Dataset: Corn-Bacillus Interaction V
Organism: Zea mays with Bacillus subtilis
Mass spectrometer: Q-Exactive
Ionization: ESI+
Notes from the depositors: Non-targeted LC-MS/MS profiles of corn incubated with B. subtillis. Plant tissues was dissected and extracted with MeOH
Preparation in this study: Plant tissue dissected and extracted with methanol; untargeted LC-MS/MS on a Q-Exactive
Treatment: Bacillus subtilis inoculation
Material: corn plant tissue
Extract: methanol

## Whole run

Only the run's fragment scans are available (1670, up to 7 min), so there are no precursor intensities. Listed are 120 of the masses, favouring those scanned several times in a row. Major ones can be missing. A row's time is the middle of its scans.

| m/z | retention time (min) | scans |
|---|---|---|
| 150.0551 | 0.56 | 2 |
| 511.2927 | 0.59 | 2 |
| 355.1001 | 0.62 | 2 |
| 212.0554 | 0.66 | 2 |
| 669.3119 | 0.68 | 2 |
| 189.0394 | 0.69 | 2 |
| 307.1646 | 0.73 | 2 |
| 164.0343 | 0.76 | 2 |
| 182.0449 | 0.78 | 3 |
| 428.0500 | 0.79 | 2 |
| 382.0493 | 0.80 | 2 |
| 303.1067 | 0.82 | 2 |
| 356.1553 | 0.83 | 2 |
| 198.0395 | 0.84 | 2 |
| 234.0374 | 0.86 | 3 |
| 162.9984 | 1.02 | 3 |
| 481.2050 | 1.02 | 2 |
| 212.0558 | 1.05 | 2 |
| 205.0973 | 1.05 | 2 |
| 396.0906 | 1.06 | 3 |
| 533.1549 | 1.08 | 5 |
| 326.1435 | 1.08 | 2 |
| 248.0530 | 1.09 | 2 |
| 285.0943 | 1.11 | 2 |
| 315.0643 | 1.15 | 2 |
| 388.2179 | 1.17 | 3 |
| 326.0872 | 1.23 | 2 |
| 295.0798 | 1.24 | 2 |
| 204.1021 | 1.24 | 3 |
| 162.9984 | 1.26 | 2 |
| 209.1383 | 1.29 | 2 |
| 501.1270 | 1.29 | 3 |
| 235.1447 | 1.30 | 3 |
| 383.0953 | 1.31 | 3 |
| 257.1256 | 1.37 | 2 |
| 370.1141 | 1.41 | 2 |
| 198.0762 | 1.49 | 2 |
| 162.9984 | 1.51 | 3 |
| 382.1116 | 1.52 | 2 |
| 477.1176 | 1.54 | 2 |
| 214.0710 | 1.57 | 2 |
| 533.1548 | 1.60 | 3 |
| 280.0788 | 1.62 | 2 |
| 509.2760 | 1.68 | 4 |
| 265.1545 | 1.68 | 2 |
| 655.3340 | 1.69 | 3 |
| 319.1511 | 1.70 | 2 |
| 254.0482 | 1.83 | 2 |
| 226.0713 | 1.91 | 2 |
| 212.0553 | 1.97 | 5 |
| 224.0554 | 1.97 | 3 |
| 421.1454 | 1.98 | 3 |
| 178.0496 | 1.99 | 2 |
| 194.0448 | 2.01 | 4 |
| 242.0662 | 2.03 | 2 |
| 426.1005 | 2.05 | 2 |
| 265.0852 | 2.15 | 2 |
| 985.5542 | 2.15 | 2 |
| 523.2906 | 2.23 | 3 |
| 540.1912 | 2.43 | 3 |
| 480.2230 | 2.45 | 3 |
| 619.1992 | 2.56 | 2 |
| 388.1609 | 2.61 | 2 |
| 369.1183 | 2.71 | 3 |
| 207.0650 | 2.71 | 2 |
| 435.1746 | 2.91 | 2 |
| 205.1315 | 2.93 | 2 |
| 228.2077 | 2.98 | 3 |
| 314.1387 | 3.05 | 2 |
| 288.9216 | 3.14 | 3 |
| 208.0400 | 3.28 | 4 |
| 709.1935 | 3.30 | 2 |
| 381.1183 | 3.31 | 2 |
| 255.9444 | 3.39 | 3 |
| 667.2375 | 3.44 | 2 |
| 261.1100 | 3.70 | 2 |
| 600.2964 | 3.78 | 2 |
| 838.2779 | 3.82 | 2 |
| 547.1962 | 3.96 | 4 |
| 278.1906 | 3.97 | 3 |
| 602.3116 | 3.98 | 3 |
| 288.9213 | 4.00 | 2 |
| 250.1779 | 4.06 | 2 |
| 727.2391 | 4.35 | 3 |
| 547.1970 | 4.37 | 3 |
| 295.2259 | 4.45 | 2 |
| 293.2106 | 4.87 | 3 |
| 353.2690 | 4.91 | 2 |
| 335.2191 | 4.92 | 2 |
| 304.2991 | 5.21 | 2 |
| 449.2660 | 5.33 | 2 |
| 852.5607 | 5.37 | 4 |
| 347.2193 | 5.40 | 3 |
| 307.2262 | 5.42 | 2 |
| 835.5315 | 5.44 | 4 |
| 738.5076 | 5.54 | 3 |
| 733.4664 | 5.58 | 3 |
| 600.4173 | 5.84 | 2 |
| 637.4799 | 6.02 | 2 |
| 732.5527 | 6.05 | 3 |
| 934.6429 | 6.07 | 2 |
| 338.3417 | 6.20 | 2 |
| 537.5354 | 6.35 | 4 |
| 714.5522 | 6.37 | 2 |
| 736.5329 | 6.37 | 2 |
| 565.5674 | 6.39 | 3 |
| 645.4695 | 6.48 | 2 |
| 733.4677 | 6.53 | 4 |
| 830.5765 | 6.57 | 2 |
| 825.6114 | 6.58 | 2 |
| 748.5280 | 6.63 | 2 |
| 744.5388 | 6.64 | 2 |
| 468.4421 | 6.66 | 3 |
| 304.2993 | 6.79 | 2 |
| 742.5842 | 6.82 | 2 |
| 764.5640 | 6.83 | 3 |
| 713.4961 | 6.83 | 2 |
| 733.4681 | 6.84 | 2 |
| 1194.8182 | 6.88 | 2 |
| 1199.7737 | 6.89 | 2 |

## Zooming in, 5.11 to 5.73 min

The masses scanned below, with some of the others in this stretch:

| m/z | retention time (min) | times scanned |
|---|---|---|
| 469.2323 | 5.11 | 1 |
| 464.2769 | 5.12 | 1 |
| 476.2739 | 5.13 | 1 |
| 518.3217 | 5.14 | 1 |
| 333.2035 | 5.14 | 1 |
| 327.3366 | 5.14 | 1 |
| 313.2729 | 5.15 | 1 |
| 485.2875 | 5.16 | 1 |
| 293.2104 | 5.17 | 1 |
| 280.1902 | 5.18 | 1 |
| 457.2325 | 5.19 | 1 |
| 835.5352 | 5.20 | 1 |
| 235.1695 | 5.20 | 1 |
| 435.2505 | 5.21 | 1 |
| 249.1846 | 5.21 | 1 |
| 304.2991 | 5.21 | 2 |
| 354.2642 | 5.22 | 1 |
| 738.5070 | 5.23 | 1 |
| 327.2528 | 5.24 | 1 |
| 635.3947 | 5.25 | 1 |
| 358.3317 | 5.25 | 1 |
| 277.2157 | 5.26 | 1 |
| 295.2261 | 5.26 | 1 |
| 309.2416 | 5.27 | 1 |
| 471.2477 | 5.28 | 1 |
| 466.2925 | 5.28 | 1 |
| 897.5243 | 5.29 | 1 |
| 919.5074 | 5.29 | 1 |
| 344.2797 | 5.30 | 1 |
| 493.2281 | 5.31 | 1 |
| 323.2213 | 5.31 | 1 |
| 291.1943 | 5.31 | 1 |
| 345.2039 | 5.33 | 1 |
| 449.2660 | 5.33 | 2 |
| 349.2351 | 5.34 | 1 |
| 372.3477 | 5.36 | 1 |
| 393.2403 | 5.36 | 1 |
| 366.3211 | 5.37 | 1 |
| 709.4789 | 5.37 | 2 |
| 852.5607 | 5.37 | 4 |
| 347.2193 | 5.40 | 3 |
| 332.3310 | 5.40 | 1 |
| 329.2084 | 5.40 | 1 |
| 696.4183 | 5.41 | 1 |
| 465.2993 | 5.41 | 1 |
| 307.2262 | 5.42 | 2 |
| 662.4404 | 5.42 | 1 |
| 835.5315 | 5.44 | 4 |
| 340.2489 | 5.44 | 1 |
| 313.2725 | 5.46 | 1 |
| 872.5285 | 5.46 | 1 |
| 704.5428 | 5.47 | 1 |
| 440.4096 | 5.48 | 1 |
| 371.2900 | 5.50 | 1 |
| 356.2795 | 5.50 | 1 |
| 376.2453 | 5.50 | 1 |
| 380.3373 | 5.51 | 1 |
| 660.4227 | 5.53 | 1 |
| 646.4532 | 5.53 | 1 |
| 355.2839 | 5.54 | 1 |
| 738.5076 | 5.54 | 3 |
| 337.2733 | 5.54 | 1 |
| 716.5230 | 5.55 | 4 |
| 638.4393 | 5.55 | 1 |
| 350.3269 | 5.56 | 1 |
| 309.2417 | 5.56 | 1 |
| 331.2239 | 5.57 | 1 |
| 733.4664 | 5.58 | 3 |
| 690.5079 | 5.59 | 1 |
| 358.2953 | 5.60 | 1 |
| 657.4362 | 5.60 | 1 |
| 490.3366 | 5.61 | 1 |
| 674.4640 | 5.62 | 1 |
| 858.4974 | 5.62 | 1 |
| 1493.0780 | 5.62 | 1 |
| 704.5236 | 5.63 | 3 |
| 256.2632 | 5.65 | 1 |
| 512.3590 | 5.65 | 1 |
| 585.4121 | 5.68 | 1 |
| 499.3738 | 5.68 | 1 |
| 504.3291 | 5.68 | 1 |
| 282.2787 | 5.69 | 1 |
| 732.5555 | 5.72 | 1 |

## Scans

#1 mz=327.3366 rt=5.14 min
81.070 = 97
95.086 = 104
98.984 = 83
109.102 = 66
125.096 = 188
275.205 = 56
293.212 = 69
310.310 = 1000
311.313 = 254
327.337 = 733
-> Tentative composition C20H43N2O+. This spectrum alone may not be enough to confirm it. (p = 0.60).
Peaks:
- 81.070 C6H9+
- 95.086 C7H11+
- 125.096 C8H13O+
- 310.310 C20H40NO+ loss of NH3
- 327.337 C20H43N2O+ precursor

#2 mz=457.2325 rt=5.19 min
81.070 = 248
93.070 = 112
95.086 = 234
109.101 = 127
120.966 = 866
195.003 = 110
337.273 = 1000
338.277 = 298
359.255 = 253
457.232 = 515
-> Composition C21H39NaO7P+; not identified further.

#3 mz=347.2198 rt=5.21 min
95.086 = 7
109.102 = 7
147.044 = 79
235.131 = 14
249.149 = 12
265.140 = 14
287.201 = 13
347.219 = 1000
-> Tentative composition C19H32NaO4+. A better scan would help confirm this. (p = 0.78).
Peaks:
- 95.086 C7H11+
- 109.102 C8H13+
- 147.044 C9H7O2+
- 235.131 C12H20NaO3+ loss of C7H12O
- 249.149 C15H21O3+
- 265.140 C13H22NaO4+ loss of C6H10
- 287.201 C19H27O2+
- 347.219 C19H32NaO4+ precursor

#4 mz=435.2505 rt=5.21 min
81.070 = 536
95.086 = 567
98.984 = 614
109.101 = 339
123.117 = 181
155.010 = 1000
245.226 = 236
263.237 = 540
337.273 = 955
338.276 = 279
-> Tentatively the lipid LPA 18:2 (C21H39O7P, [M+H]+). (p = 0.57).
Peaks:
- 81.070 C6H9+
- 95.086 C7H11+
- 98.984 H4O4P+
- 109.101 C8H13+
- 123.117 C9H15+
- 155.010 C3H8O5P+
- 245.226 C18H29+
- 263.237 C18H31O+ loss of C3H9O6P
- 337.273 C21H37O3+ loss of H3PO4

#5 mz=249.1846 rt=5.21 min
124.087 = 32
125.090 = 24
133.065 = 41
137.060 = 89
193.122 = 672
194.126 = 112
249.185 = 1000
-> Likely 3',5'-Bis(tert-butyl)-4'-hydroxyacetophenone, CC(=O)c1cc(C(C)(C)C)c(O)c(C(C)(C)C)c1 (C16H24O2, [M+H]+). (p = 0.86).
Peaks:
- 133.065 C9H9O+ loss of C7H16O
- 137.060 C8H9O2+ loss of C8H16
- 193.122 C12H17O2+ loss of C4H8
- 249.185 C16H25O2+ precursor
Structure candidates for C16H24O2 [M+H]+, most likely first:
- 0.86 3',5'-Bis(tert-butyl)-4'-hydroxyacetophenone, CC(=O)c1cc(C(C)(C)C)c(O)c(C(C)(C)C)c1
- 0.04 1-(3,5-dibutyl-4-hydroxyphenyl)ethanone, CCCCc1cc(C(C)=O)cc(CCCC)c1O
- 0.10 not listed

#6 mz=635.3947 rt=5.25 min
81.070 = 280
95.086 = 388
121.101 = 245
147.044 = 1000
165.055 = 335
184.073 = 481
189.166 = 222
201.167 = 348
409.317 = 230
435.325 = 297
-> By mass alone: 121.101 C9H13+, 95.086 C7H11+, 81.070 C6H9+. Formula: undetermined. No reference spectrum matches.

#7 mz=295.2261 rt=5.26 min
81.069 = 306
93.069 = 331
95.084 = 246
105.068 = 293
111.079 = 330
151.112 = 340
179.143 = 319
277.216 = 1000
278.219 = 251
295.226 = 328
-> C18H31O3+; most likely C18H30O3 as [M+H]+. No structure assigned. (p = 0.79).
Peaks:
- 151.112 C10H15O+ loss of C8H16O2
- 179.143 C12H19O+ loss of C6H12O2
- 277.216 C18H29O2+ loss of H2O
- 295.226 C18H31O3+ precursor

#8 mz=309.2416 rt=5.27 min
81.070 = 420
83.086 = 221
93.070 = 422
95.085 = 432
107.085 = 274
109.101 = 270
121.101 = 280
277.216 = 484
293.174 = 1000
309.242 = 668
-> Composition C19H33O3+; not identified further. (p = 1.00). Class: Fatty Acyls.
Peaks:
- 81.070 C6H9+
- 83.086 C6H11+
- 93.070 C7H9+
- 95.085 C7H11+
- 107.085 C8H11+
- 109.101 C8H13+
- 121.101 C9H13+ loss of C10H20O3
- 277.216 C18H29O2+ loss of CH4O
- 309.242 C19H33O3+ precursor

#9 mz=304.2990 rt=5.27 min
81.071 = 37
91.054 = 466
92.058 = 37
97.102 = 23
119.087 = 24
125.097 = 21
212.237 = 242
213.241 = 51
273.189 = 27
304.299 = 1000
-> Likely Benzododecinium, CCCCCCCCCCCC[N+](C)(C)Cc1ccccc1 or a close isomer (C21H38N, [M]+). (p = 0.77). Class: Benzene and substituted derivatives.
Peaks:
- 81.071 C6H9+
- 91.054 C7H7+
- 97.102 C7H13+
- 212.237 C14H30N+ loss of C7H8
- 304.299 C21H38N+ precursor

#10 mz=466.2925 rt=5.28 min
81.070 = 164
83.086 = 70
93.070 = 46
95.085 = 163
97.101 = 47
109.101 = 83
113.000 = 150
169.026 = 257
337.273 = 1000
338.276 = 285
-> [M+NH4]+ of C22H41O7P; a weak lead is CCCCCC=CCC=CCCCCCCCC(=O)OCC(O)COP(=O)(O)OC or something close to it. (p = 0.52). Class: Glycerophospholipids.
Peaks:
- 81.070 C6H9+
- 83.086 C6H11+
- 93.070 C7H9+
- 95.085 C7H11+
- 97.101 C7H13+
- 109.101 C8H13+
- 113.000 CH6O4P+
- 169.026 C4H10O5P+
- 337.273 C21H37O3+

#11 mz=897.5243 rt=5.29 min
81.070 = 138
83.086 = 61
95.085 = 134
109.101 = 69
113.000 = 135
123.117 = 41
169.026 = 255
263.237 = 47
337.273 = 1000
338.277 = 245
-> Comes out with scan 10, and the two masses fit one molecule, C22H41O7P, as [M+NH4]+ there and [2M+H]+ here. So this ion is probably C44H83O14P2+.
Peaks:
- 81.070 C6H9+
- 83.086 C6H11+
- 95.085 C7H11+
- 109.101 C8H13+
- 113.000 CH6O4P+
- 123.117 C9H15+
- 169.026 C4H10O5P+
- 263.237 C18H31O+
- 337.273 C21H37O3+

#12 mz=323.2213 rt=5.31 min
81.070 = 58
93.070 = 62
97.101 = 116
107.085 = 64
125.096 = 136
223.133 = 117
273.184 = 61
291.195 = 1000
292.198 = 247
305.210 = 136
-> Composition C19H31O4+; not identified further. (p = 1.00).
Peaks:
- 81.070 C6H9+
- 93.070 C7H9+
- 97.101 C7H13+
- 107.085 C8H11+
- 125.096 C8H13O+ loss of C11H18O3
- 223.133 C13H19O3+ loss of C6H12O
- 273.184 C18H25O2+
- 291.195 C18H27O3+ loss of CH4O
- 305.210 C19H29O3+ loss of H2O

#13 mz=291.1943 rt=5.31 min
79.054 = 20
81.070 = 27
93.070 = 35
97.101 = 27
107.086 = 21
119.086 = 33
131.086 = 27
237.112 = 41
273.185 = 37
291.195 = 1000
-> Composition C18H27O3+; not identified further. (p = 0.98).
Peaks:
- 79.054 C6H7+
- 81.070 C6H9+
- 93.070 C7H9+ loss of C11H18O3
- 97.101 C7H13+ loss of C11H14O3
- 107.086 C8H11+ loss of C10H16O3
- 119.086 C9H11+ loss of C9H16O3
- 131.086 C10H11+ loss of C8H16O3
- 273.185 C18H25O2+ loss of H2O
- 291.195 C18H27O3+ precursor

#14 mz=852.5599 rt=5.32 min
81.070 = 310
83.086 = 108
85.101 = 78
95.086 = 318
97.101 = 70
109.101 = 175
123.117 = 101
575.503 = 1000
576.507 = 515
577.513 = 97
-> Level 3: PI 34:2 | C43H79O13P | [M+NH4]+.
Peaks:
- 81.070 C6H9+
- 83.086 C6H11+
- 85.101 C6H13+
- 95.086 C7H11+
- 97.101 C7H13+
- 109.101 C8H13+
- 123.117 C9H15+
- 575.503 C37H67O4+

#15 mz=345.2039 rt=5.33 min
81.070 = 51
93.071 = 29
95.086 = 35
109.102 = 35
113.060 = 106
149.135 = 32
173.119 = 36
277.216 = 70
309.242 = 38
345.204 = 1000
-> [M+Na]+ of C19H30O4; a weak lead is Rapanone, CCCCCCCCCCCCCC1=C(O)C(=O)C=C(O)C1=O or something close to it. A better scan would help confirm this. (p = 0.54).
Peaks:
- 81.070 C6H9+
- 95.086 C7H11+
- 113.060 C6H9O2+
- 277.216 C18H29O2+ loss of CHNaO2
- 345.204 C19H30NaO4+ precursor
Structure candidates for C19H30O4 [M+Na]+, most likely first:
- 0.27 Rapanone, CCCCCCCCCCCCCC1=C(O)C(=O)C=C(O)C1=O
- 0.09 3-dodecyl-2-hydroxy-5-methoxycyclohexa-2,5-diene-1,4-dione, CCCCCCCCCCCCC1=C(O)C(=O)C=C(OC)C1=O
- 0.06 decylubiquinone, CCCCCCCCCCC1=C(C)C(=O)C(OC)=C(OC)C1=O
- 0.04 CC1(CCC(=O)O)C(=O)CCC2C1CCC1(C)C2CCC1(C)O
- 0.54 not listed

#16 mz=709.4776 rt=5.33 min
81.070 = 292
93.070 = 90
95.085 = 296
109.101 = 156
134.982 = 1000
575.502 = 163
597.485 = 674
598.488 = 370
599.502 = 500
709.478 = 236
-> C38H71NaO8P+; most likely C38H71O8P as [M+Na]+. No structure assigned. (p = 0.94). Class: Glycerophospholipids.
Peaks:
- 81.070 C6H9+
- 93.070 C7H9+
- 95.085 C7H11+
- 109.101 C8H13+
- 134.982 CH5NaO4P+
- 599.502 C37H68NaO4+ loss of CH3O4P
- 709.478 C38H71NaO8P+ precursor

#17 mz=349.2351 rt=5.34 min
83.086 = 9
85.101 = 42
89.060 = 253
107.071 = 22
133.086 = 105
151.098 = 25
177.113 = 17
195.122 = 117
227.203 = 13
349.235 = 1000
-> Tentative composition C19H34NaO4+. (p = 0.56).
Peaks:
- 85.101 C6H13+
- 107.071 C4H11O3+
- 349.235 C19H34NaO4+ precursor

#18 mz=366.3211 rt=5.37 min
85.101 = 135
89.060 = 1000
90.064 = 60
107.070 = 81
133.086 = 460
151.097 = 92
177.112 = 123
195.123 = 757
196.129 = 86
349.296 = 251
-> C19H44NO5+; most likely C19H40O5 as [M+NH4]+. No structure assigned. (p = 0.98). Class: Organooxygen compounds.
Peaks:
- 85.101 C6H13+
- 107.070 C4H11O3+
- 151.097 C6H15O4+
- 195.123 C8H19O5+ loss of C11H25N
- 349.296 C19H41O5+ loss of NH3
Structure candidates for C19H40O5 [M+NH4]+, most likely first:
- 0.49 2-[2-[2-(2-undecoxyethoxy)ethoxy]ethoxy]ethanol, CCCCCCCCCCCOCCOCCOCCOCCO
- 0.51 not listed

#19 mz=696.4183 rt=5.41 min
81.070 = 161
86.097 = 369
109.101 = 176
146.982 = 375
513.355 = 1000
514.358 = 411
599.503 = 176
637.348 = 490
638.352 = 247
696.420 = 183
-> By mass alone: 109.101 C8H13+, 86.097 C5H12N+, 81.070 C6H9+. Formula: undetermined. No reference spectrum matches.

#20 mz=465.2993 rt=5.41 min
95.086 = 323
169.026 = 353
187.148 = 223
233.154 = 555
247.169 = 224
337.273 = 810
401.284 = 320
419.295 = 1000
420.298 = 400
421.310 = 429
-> Tentative composition C30H41O4+. (p = 0.80).
Peaks:
- 95.086 C7H11+
- 187.148 C14H19+
- 233.154 C15H21O2+
- 247.169 C16H23O2+
- 401.284 C29H37O+ loss of CH2O2 + H2O
- 419.295 C29H39O2+ loss of CH2O2
- 421.310 C29H41O2+ loss of CO2

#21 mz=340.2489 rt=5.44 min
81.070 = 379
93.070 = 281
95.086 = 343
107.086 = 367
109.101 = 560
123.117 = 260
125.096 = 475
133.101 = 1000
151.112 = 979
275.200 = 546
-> C19H34NO4+; most likely C19H30O4 as [M+NH4]+. No structure assigned. (p = 0.94).
Peaks:
- 81.070 C6H9+
- 93.070 C7H9+
- 95.086 C7H11+
- 107.086 C8H11+
- 109.101 C8H13+
- 123.117 C9H15+
- 125.096 C8H13O+
- 133.101 C10H13+
- 151.112 C10H15O+ loss of C9H19NO3
- 275.200 C18H27O2+

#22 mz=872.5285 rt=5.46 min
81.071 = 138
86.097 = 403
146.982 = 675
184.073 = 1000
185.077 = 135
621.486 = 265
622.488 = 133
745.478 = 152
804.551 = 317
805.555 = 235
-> Tentative composition C43H80NNaO13P+. This ion alone may not settle the call. (p = 0.61).
Peaks:
- 81.071 C6H9+
- 86.097 C5H12N+
- 146.982 C2H5NaO4P+
- 622.488 C33H68NO9+

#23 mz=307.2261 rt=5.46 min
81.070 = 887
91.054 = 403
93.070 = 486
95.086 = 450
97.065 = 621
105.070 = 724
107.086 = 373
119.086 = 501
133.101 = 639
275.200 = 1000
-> Composition C19H31O3+; not identified further. (p = 1.00).
Peaks:
- 81.070 C6H9+
- 91.054 C7H7+
- 93.070 C7H9+
- 95.086 C7H11+
- 97.065 C6H9O+
- 105.070 C8H9+
- 107.086 C8H11+
- 119.086 C9H11+ loss of C10H20O3
- 133.101 C10H13+ loss of C9H18O3
- 275.200 C18H27O2+ loss of CH4O

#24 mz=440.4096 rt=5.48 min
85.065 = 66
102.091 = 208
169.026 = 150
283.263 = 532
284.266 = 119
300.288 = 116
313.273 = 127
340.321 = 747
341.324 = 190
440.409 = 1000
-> C27H54NO3+; most likely C27H53NO3 as [M+H]+. No structure assigned. (p = 0.92).
Peaks:
- 85.065 C5H9O+
- 102.091 C5H12NO+
- 283.263 C18H35O2+ loss of C9H19NO
- 300.288 C18H38NO2+ loss of C9H16O
- 313.273 C19H37O3+ loss of C8H17N
- 340.321 C21H42NO2+ loss of C6H12O
- 440.409 C27H54NO3+ precursor
Structure candidates for C27H53NO3 [M+H]+, most likely first:
- 0.20 CCCCCCCCCCCCCCCC(=O)OCCN1C(C)(C)CC(O)CC1(C)C (in silico)
- 0.80 not listed

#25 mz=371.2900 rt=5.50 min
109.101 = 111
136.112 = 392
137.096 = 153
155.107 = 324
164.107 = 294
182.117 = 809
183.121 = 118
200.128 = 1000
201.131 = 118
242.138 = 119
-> Composition C20H39N2O4+; not identified further. (p = 1.00). Class: Fatty Acyls.
Peaks:
- 109.101 C8H13+
- 136.112 C9H14N+
- 137.096 C9H13O+
- 155.107 C9H15O2+
- 164.107 C10H14NO+
- 182.117 C10H16NO2+ loss of C10H23NO2
- 200.128 C10H18NO3+ loss of C10H21NO
- 242.138 C12H20NO4+ loss of C8H19N

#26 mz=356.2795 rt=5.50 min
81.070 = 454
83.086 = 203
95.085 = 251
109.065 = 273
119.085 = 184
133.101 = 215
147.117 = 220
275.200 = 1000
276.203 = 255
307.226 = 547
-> C20H38NO4+; most likely C20H34O4 as [M+NH4]+. No structure assigned. (p = 0.93).
Peaks:
- 81.070 C6H9+
- 83.086 C6H11+
- 95.085 C7H11+
- 109.065 C7H9O+
- 119.085 C9H11+
- 133.101 C10H13+
- 147.117 C11H15+
- 275.200 C18H27O2+
- 307.226 C19H31O3+

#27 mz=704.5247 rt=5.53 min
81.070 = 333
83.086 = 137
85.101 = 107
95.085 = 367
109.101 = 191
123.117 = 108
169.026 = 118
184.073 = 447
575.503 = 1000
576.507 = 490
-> Composition C38H75NO8P+; not identified further. (p = 1.00). Class: Glycerophospholipids.
Peaks:
- 81.070 C6H9+
- 83.086 C6H11+
- 85.101 C6H13+
- 95.085 C7H11+
- 109.101 C8H13+
- 123.117 C9H15+
- 169.026 C4H10O5P+
- 184.073 C5H15NO4P+
- 575.503 C37H67O4+

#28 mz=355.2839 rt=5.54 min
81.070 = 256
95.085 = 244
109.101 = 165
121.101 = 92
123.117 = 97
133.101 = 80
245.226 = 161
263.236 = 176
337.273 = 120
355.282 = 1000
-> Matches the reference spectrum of MG 18:2: C21H38O4, ion [M+H]+. The chain is known only by its carbons and double bonds. (monoacylglycerol).
Peaks:
- 81.070 C6H9+
- 95.085 C7H11+
- 109.101 C8H13+
- 121.101 C9H13+
- 123.117 C9H15+
- 133.101 C10H13+
- 245.226 C18H29+
- 263.236 C18H31O+ loss of C3H8O3
- 337.273 C21H37O3+ loss of H2O
- 355.282 C21H39O4+ precursor

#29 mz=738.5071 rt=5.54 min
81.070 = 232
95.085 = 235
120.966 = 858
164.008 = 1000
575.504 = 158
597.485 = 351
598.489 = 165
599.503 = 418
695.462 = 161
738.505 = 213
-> C39H74NNaO8P+; most likely C39H74NO8P as [M+Na]+. No structure assigned. (p = 0.91). Class: Glycerophospholipids.
Peaks:
- 81.070 C6H9+
- 95.085 C7H11+
- 164.008 C2H8NNaO4P+
- 575.504 C37H67O4+ loss of C2H7NNaO4P
- 695.462 C37H69NaO8P+ loss of C2H5N
- 738.505 C39H74NNaO8P+ precursor

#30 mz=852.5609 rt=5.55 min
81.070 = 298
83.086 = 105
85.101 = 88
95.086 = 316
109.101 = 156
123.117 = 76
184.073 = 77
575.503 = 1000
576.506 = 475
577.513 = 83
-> Fragments are those of a phosphatidylinositol. Mass fits PI 34:2, C43H79O13P, as [M+NH4]+.
Peaks:
- 81.070 C6H9+
- 83.086 C6H11+
- 85.101 C6H13+
- 95.086 C7H11+
- 109.101 C8H13+
- 123.117 C9H15+
- 575.503 C37H67O4+

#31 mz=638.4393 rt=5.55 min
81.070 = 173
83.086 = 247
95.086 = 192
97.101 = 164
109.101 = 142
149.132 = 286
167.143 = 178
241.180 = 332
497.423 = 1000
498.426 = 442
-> Composition C32H65NO9P+; not identified further. (p = 1.00). Class: Glycerophospholipids.
Peaks:
- 81.070 C6H9+
- 83.086 C6H11+
- 95.086 C7H11+
- 97.101 C7H13+
- 109.101 C8H13+
- 149.132 C11H17+
- 167.143 C11H19O+
- 241.180 C14H25O3+

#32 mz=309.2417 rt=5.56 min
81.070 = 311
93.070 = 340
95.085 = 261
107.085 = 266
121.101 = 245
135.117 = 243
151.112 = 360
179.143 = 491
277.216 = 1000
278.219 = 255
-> Composition C19H33O3+; not identified further. (p = 1.00). Class: Fatty Acyls.
Peaks:
- 81.070 C6H9+
- 93.070 C7H9+
- 95.085 C7H11+
- 107.085 C8H11+
- 121.101 C9H13+ loss of C10H20O3
- 135.117 C10H15+ loss of C9H18O3
- 151.112 C10H15O+ loss of C9H18O2
- 179.143 C12H19O+ loss of C7H14O2
- 277.216 C18H29O2+ loss of CH4O

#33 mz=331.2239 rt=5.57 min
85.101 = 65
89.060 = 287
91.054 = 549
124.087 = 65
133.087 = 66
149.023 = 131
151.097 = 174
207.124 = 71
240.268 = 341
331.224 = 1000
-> Composition C19H32NaO3+; not identified further. (p = 0.98). Class: Fatty Acyls. This ion alone may not settle the call.
Peaks:
- 85.101 C6H13+
- 91.054 C7H7+
- 331.224 C19H32NaO3+ precursor

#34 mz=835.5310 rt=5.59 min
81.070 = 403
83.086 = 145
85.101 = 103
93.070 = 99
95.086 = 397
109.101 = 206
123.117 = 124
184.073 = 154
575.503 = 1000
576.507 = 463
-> This mass peaks at the same time as that of scan 14, and together they fit one molecule, C43H79O13P, as [M+NH4]+ there and [M+H]+ here. That would make the ion C43H80O13P+.
Peaks:
- 81.070 C6H9+
- 83.086 C6H11+
- 85.101 C6H13+
- 93.070 C7H9+
- 95.086 C7H11+
- 109.101 C8H13+
- 123.117 C9H15+
- 575.503 C37H67O4+

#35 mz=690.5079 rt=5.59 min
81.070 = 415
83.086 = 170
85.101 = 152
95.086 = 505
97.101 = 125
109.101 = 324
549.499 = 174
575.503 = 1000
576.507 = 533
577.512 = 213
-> Composition C37H73NO8P+; not identified further. (p = 0.96). Class: Glycerophospholipids.
Peaks:
- 81.070 C6H9+
- 83.086 C6H11+
- 85.101 C6H13+
- 95.086 C7H11+
- 97.101 C7H13+
- 109.101 C8H13+
- 549.499 C32H70O4P+ loss of C5H3NO4

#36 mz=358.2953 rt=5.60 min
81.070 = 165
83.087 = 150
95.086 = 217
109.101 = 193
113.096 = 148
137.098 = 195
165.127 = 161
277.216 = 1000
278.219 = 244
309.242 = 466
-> C20H40NO4+; most likely C20H36O4 as [M+NH4]+. No structure assigned. (p = 0.96).
Peaks:
- 81.070 C6H9+
- 83.087 C6H11+
- 95.086 C7H11+
- 109.101 C8H13+
- 113.096 C7H13O+
- 165.127 C11H17O+
- 277.216 C18H29O2+
- 309.242 C19H33O3+
Structure candidates for C20H36O4 [M+NH4]+, most likely first:
- 0.10 dimethyl (E)-octadec-9-enedioate, COC(=O)CCCCCCCC=CCCCCCCCC(=O)OC
- 0.90 not listed

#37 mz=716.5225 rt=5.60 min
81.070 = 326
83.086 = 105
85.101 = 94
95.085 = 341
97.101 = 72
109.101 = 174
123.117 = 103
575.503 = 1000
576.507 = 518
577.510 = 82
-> PE 34:2, C39H74NO8P, [M+H]+; phosphatidylethanolamine by its class-specific fragments.
Peaks:
- 81.070 C6H9+
- 83.086 C6H11+
- 85.101 C6H13+
- 95.085 C7H11+
- 97.101 C7H13+
- 109.101 C8H13+
- 123.117 C9H15+
- 575.503 C37H67O4+ loss of C2H8NO4P

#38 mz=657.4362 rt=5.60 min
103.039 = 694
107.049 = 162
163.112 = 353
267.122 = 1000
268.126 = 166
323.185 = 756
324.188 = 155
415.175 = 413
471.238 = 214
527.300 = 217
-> C39H61O8+; most likely C39H60O8 as [M+H]+. No structure assigned. (p = 0.93). Class: Benzene and substituted derivatives.
Peaks:
- 103.039 C4H7O3+
- 107.049 C7H7O+
- 163.112 C11H15O+
- 267.122 C14H19O5+
- 323.185 C18H27O5+
- 415.175 C23H27O7+
- 471.238 C27H35O7+ loss of C12H26O
- 527.300 C31H43O7+ loss of C8H18O

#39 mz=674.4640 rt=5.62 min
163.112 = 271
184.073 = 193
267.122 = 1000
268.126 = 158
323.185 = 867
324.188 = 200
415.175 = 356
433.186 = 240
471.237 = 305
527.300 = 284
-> Elutes with scan 38, and together they fit one molecule, C39H60O8, as [M+H]+ there and [M+NH4]+ here. Likely CC(C)(C)c1cc(CCC(=O)OCC(CO)(CO)COC(=O)CCc2cc(C(C)(C)C)c(O)c(C(C)(C)C)c2)cc(C(C)(C)C)c1O (C39H60O8, [M+NH4]+). (p = 0.75). Class: Benzene and substituted derivatives.
Peaks:
- 163.112 C11H15O+
- 267.122 C14H19O5+
- 323.185 C18H27O5+
- 433.186 C23H29O8+
Structure candidates for C39H60O8 [M+NH4]+, most likely first:
- 0.75 CC(C)(C)c1cc(CCC(=O)OCC(CO)(CO)COC(=O)CCc2cc(C(C)(C)C)c(O)c(C(C)(C)C)c2)cc(C(C)(C)C)c1O
- 0.25 not listed

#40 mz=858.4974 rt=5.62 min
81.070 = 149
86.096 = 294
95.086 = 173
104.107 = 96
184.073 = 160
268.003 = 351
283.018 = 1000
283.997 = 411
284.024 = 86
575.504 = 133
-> By mass alone: 104.107 C5H14NO+, 95.086 C7H11+, 86.096 C5H12N+, 81.070 C6H9+. Formula: undetermined. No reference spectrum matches.

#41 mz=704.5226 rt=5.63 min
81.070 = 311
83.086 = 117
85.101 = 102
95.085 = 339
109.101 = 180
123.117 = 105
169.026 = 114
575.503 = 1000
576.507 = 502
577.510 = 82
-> Composition C38H75NO8P+; not identified further. (p = 0.97). Class: Glycerophospholipids.
Peaks:
- 81.070 C6H9+
- 83.086 C6H11+
- 85.101 C6H13+
- 95.085 C7H11+
- 109.101 C8H13+
- 123.117 C9H15+
- 169.026 C4H10O5P+
- 575.503 C37H67O4+

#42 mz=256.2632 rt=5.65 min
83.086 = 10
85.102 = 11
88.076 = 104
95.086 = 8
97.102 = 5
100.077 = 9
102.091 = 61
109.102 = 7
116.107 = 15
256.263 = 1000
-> Likely Palmitamide, CCCCCCCCCCCCCCCC(N)=O or a close isomer (C16H33NO, [M+H]+). (p = 0.78). Class: Fatty Acyls.
Peaks:
- 83.086 C6H11+ loss of C10H23NO
- 88.076 C4H10NO+ loss of C12H24
- 95.086 C7H11+
- 97.102 C7H13+ loss of C9H21NO
- 100.077 C5H10NO+ loss of C11H24
- 102.091 C5H12NO+ loss of C11H22
- 109.102 C8H13+
- 116.107 C6H14NO+ loss of C10H20
- 256.263 C16H34NO+ precursor

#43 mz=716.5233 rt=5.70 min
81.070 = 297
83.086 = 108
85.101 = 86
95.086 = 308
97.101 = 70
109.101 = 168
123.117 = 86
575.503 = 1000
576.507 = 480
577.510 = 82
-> [M+H]+ of PE 34:2, C39H74NO8P (rule-based lipid annotation).
Peaks:
- 81.070 C6H9+
- 83.086 C6H11+
- 85.101 C6H13+
- 95.086 C7H11+
- 97.101 C7H13+
- 109.101 C8H13+
- 123.117 C9H15+
- 575.503 C37H67O4+ loss of C2H8NO4P

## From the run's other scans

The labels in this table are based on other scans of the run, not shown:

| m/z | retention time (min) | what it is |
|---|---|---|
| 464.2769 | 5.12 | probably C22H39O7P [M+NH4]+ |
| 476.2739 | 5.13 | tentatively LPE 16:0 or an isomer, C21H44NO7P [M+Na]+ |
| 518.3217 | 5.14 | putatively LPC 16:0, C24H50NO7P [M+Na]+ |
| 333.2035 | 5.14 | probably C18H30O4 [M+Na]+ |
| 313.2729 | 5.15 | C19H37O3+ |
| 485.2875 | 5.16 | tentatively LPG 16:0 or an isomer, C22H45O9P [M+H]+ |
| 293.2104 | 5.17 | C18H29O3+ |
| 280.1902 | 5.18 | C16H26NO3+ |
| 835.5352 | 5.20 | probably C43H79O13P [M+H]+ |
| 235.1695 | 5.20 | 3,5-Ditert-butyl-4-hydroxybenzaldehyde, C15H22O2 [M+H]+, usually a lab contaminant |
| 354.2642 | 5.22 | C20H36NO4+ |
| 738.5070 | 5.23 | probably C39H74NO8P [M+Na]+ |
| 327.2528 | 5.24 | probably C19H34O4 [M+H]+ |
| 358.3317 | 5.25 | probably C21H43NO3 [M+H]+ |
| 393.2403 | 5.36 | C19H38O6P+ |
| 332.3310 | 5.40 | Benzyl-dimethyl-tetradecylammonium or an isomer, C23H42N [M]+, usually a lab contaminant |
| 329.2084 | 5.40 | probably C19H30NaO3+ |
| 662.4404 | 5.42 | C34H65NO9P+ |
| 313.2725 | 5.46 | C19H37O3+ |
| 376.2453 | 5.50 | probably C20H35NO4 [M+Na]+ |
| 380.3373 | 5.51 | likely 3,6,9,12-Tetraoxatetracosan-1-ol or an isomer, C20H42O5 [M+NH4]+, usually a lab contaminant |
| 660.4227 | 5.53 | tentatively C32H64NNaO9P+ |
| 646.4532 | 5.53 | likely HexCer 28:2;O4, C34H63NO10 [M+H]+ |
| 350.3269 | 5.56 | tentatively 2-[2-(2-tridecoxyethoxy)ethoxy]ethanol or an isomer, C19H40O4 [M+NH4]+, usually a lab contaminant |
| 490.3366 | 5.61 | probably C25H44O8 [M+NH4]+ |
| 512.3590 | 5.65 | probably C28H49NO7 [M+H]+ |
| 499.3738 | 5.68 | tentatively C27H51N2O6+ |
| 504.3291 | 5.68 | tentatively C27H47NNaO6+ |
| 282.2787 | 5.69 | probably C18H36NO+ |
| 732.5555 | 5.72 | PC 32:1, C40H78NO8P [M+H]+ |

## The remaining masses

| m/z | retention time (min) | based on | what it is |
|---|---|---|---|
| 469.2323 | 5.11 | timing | probably [M+Na]+ of the molecule that gives 464.2769 (C22H39O7P) |
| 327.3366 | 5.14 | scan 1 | tentatively C20H43N2O+ |
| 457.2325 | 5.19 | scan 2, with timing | probably [M+Na]+ of the molecule that gives 435.2505 (tentatively LPA 18:2) |
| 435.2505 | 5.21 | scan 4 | tentatively LPA 18:2, C21H39O7P [M+H]+ |
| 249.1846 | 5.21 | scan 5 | likely 3',5'-Bis(tert-butyl)-4'-hydroxyacetophenone, C16H24O2 [M+H]+, usually a lab contaminant |
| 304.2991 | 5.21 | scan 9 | likely Benzododecinium or an isomer, C21H38N [M]+, usually a lab contaminant |
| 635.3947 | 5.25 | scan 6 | unknown |
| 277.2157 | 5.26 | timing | probably [M+H-H2O]+ of the molecule that gives 295.2261 (C18H30O3) |
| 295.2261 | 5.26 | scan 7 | probably C18H30O3 [M+H]+ |
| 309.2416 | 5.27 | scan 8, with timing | probably [M+H-H2O]+ of the molecule that gives 327.2528 (C19H34O4) |
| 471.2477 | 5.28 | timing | probably [M+Na]+ of the molecule that gives 466.2925 (tentatively CCCCCC=CCC=CCCCCCCCC(=O)OCC(O)COP(=O)(O)OC or an isomer) |
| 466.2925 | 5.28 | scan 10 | tentatively CCCCCC=CCC=CCCCCCCCC(=O)OCC(O)COP(=O)(O)OC or an isomer, C22H41O7P [M+NH4]+ |
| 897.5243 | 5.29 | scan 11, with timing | probably [2M+H]+ of the molecule that gives 466.2925 (tentatively CCCCCC=CCC=CCCCCCCCC(=O)OCC(O)COP(=O)(O)OC or an isomer) |
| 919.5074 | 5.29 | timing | probably [2M+Na]+ of the molecule that gives 466.2925 (tentatively CCCCCC=CCC=CCCCCCCCC(=O)OCC(O)COP(=O)(O)OC or an isomer) |
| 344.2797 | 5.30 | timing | probably [M+NH4]+ of the molecule that gives 327.2528 (C19H34O4) |
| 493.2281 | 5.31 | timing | probably [M+2Na-H]+ of the molecule that gives 466.2925 (tentatively CCCCCC=CCC=CCCCCCCCC(=O)OCC(O)COP(=O)(O)OC or an isomer) |
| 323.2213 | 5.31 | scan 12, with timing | probably [M+H]+ of the molecule that gives 345.2039 (tentatively Rapanone or an isomer) |
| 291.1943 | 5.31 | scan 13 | C18H27O3+ |
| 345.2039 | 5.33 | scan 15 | tentatively Rapanone or an isomer, C19H30O4 [M+Na]+ |
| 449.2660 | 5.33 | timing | probably [M+H]+ of the molecule that gives 466.2925 (tentatively CCCCCC=CCC=CCCCCCCCC(=O)OCC(O)COP(=O)(O)OC or an isomer) |
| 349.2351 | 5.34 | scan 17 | tentatively C19H34NaO4+ |
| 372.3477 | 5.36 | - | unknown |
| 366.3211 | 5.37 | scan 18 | probably C19H40O5 [M+NH4]+ |
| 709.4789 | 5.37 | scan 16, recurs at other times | probably C38H71O8P [M+Na]+ (perhaps background, or a peak's tail) |
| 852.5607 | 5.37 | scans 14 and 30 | PI 34:2, C43H79O13P [M+NH4]+ |
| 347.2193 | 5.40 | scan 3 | tentatively C19H32NaO4+ |
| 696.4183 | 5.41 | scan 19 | unknown |
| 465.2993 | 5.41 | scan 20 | tentatively C30H41O4+ |
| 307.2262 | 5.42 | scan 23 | C19H31O3+ |
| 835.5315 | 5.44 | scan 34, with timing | probably [M+H]+ of the molecule that gives 852.5607 (PI 34:2) |
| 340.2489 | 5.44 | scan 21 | probably C19H30O4 [M+NH4]+ |
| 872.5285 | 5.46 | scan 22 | tentatively C43H80NNaO13P+ |
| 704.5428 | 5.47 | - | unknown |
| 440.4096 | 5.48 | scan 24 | probably C27H53NO3 [M+H]+ |
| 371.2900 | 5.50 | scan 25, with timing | probably [M+NH4]+ of the molecule that gives 376.2453 (C20H35NO4) |
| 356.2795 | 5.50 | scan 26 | probably C20H34O4 [M+NH4]+ |
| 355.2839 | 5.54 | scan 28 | putatively MG 18:2, C21H38O4 [M+H]+ |
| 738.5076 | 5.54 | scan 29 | probably C39H74NO8P [M+Na]+ |
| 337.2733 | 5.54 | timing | probably [M+H-H2O]+ of the molecule that gives 355.2839 (putatively MG 18:2) |
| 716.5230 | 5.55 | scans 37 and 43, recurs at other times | PE 34:2, C39H74NO8P [M+H]+ (perhaps background, or a peak's tail) |
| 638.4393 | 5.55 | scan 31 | C32H65NO9P+ |
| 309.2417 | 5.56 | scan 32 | C19H33O3+ |
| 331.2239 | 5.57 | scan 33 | probably C19H32NaO3+ |
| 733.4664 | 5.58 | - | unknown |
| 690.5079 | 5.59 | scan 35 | C37H73NO8P+ |
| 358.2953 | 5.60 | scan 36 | probably C20H36O4 [M+NH4]+ |
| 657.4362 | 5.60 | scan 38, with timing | probably [M+H]+ of the molecule that gives 674.4640 (C39H60O8), usually a lab contaminant |
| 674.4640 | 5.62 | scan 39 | likely CC(C)(C)c1cc(CCC(=O)OCC(CO)(CO)COC(=O)CCc2cc(C(C)(C)C)c(O)c(C(C)(C)C)c2)cc(C(C)(C)C)c1O, C39H60O8 [M+NH4]+, usually a lab contaminant |
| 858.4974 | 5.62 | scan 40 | unknown |
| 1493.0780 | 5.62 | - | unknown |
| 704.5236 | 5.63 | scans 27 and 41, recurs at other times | C38H75NO8P+ (perhaps background, or a peak's tail) |
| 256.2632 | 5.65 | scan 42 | likely Palmitamide or an isomer, C16H33NO [M+H]+, usually a lab contaminant |
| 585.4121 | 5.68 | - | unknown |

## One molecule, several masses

- At 5.12 min, 2 masses probably come from one molecule, C22H39O7P: 464.2769 [M+NH4]+ and 469.2323 [M+Na]+.
- At 5.21 min, 2 masses probably come from one molecule, tentatively LPA 18:2 (C21H39O7P): 435.2505 [M+H]+ and 457.2325 [M+Na]+.
- At 5.24 min, 3 masses probably come from one molecule, C19H34O4: 327.2528 [M+H]+, 344.2797 [M+NH4]+ and 309.2416 [M+H-H2O]+.
- At 5.26 min, 2 masses probably come from one molecule, C18H30O3: 295.2261 [M+H]+ and 277.2157 [M+H-H2O]+.
- At 5.28 min, 6 masses probably come from one molecule, tentatively CCCCCC=CCC=CCCCCCCCC(=O)OCC(O)COP(=O)(O)OC or an isomer (C22H41O7P): 466.2925 [M+NH4]+, 449.2660 [M+H]+, 471.2477 [M+Na]+, 493.2281 [M+2Na-H]+, 897.5243 [2M+H]+ and 919.5074 [2M+Na]+.
- At 5.33 min, 2 masses probably come from one molecule, tentatively Rapanone or an isomer (C19H30O4): 345.2039 [M+Na]+ and 323.2213 [M+H]+.
- At 5.37 min, 2 masses probably come from one molecule, PI 34:2 (C43H79O13P): 852.5607 [M+NH4]+ and 835.5315 [M+H]+.
- At 5.50 min, 2 masses probably come from one molecule, C20H35NO4: 376.2453 [M+Na]+ and 371.2900 [M+NH4]+.
- At 5.54 min, 2 masses probably come from one molecule, putatively MG 18:2 (C21H38O4): 355.2839 [M+H]+ and 337.2733 [M+H-H2O]+.
- At 5.62 min, 2 masses probably come from one molecule, likely CC(C)(C)c1cc(CCC(=O)OCC(CO)(CO)COC(=O)CCc2cc(C(C)(C)C)c(O)c(C(C)(C)C)c2)cc(C(C)(C)C)c1O (C39H60O8), usually a lab contaminant: 674.4640 [M+NH4]+ and 657.4362 [M+H]+.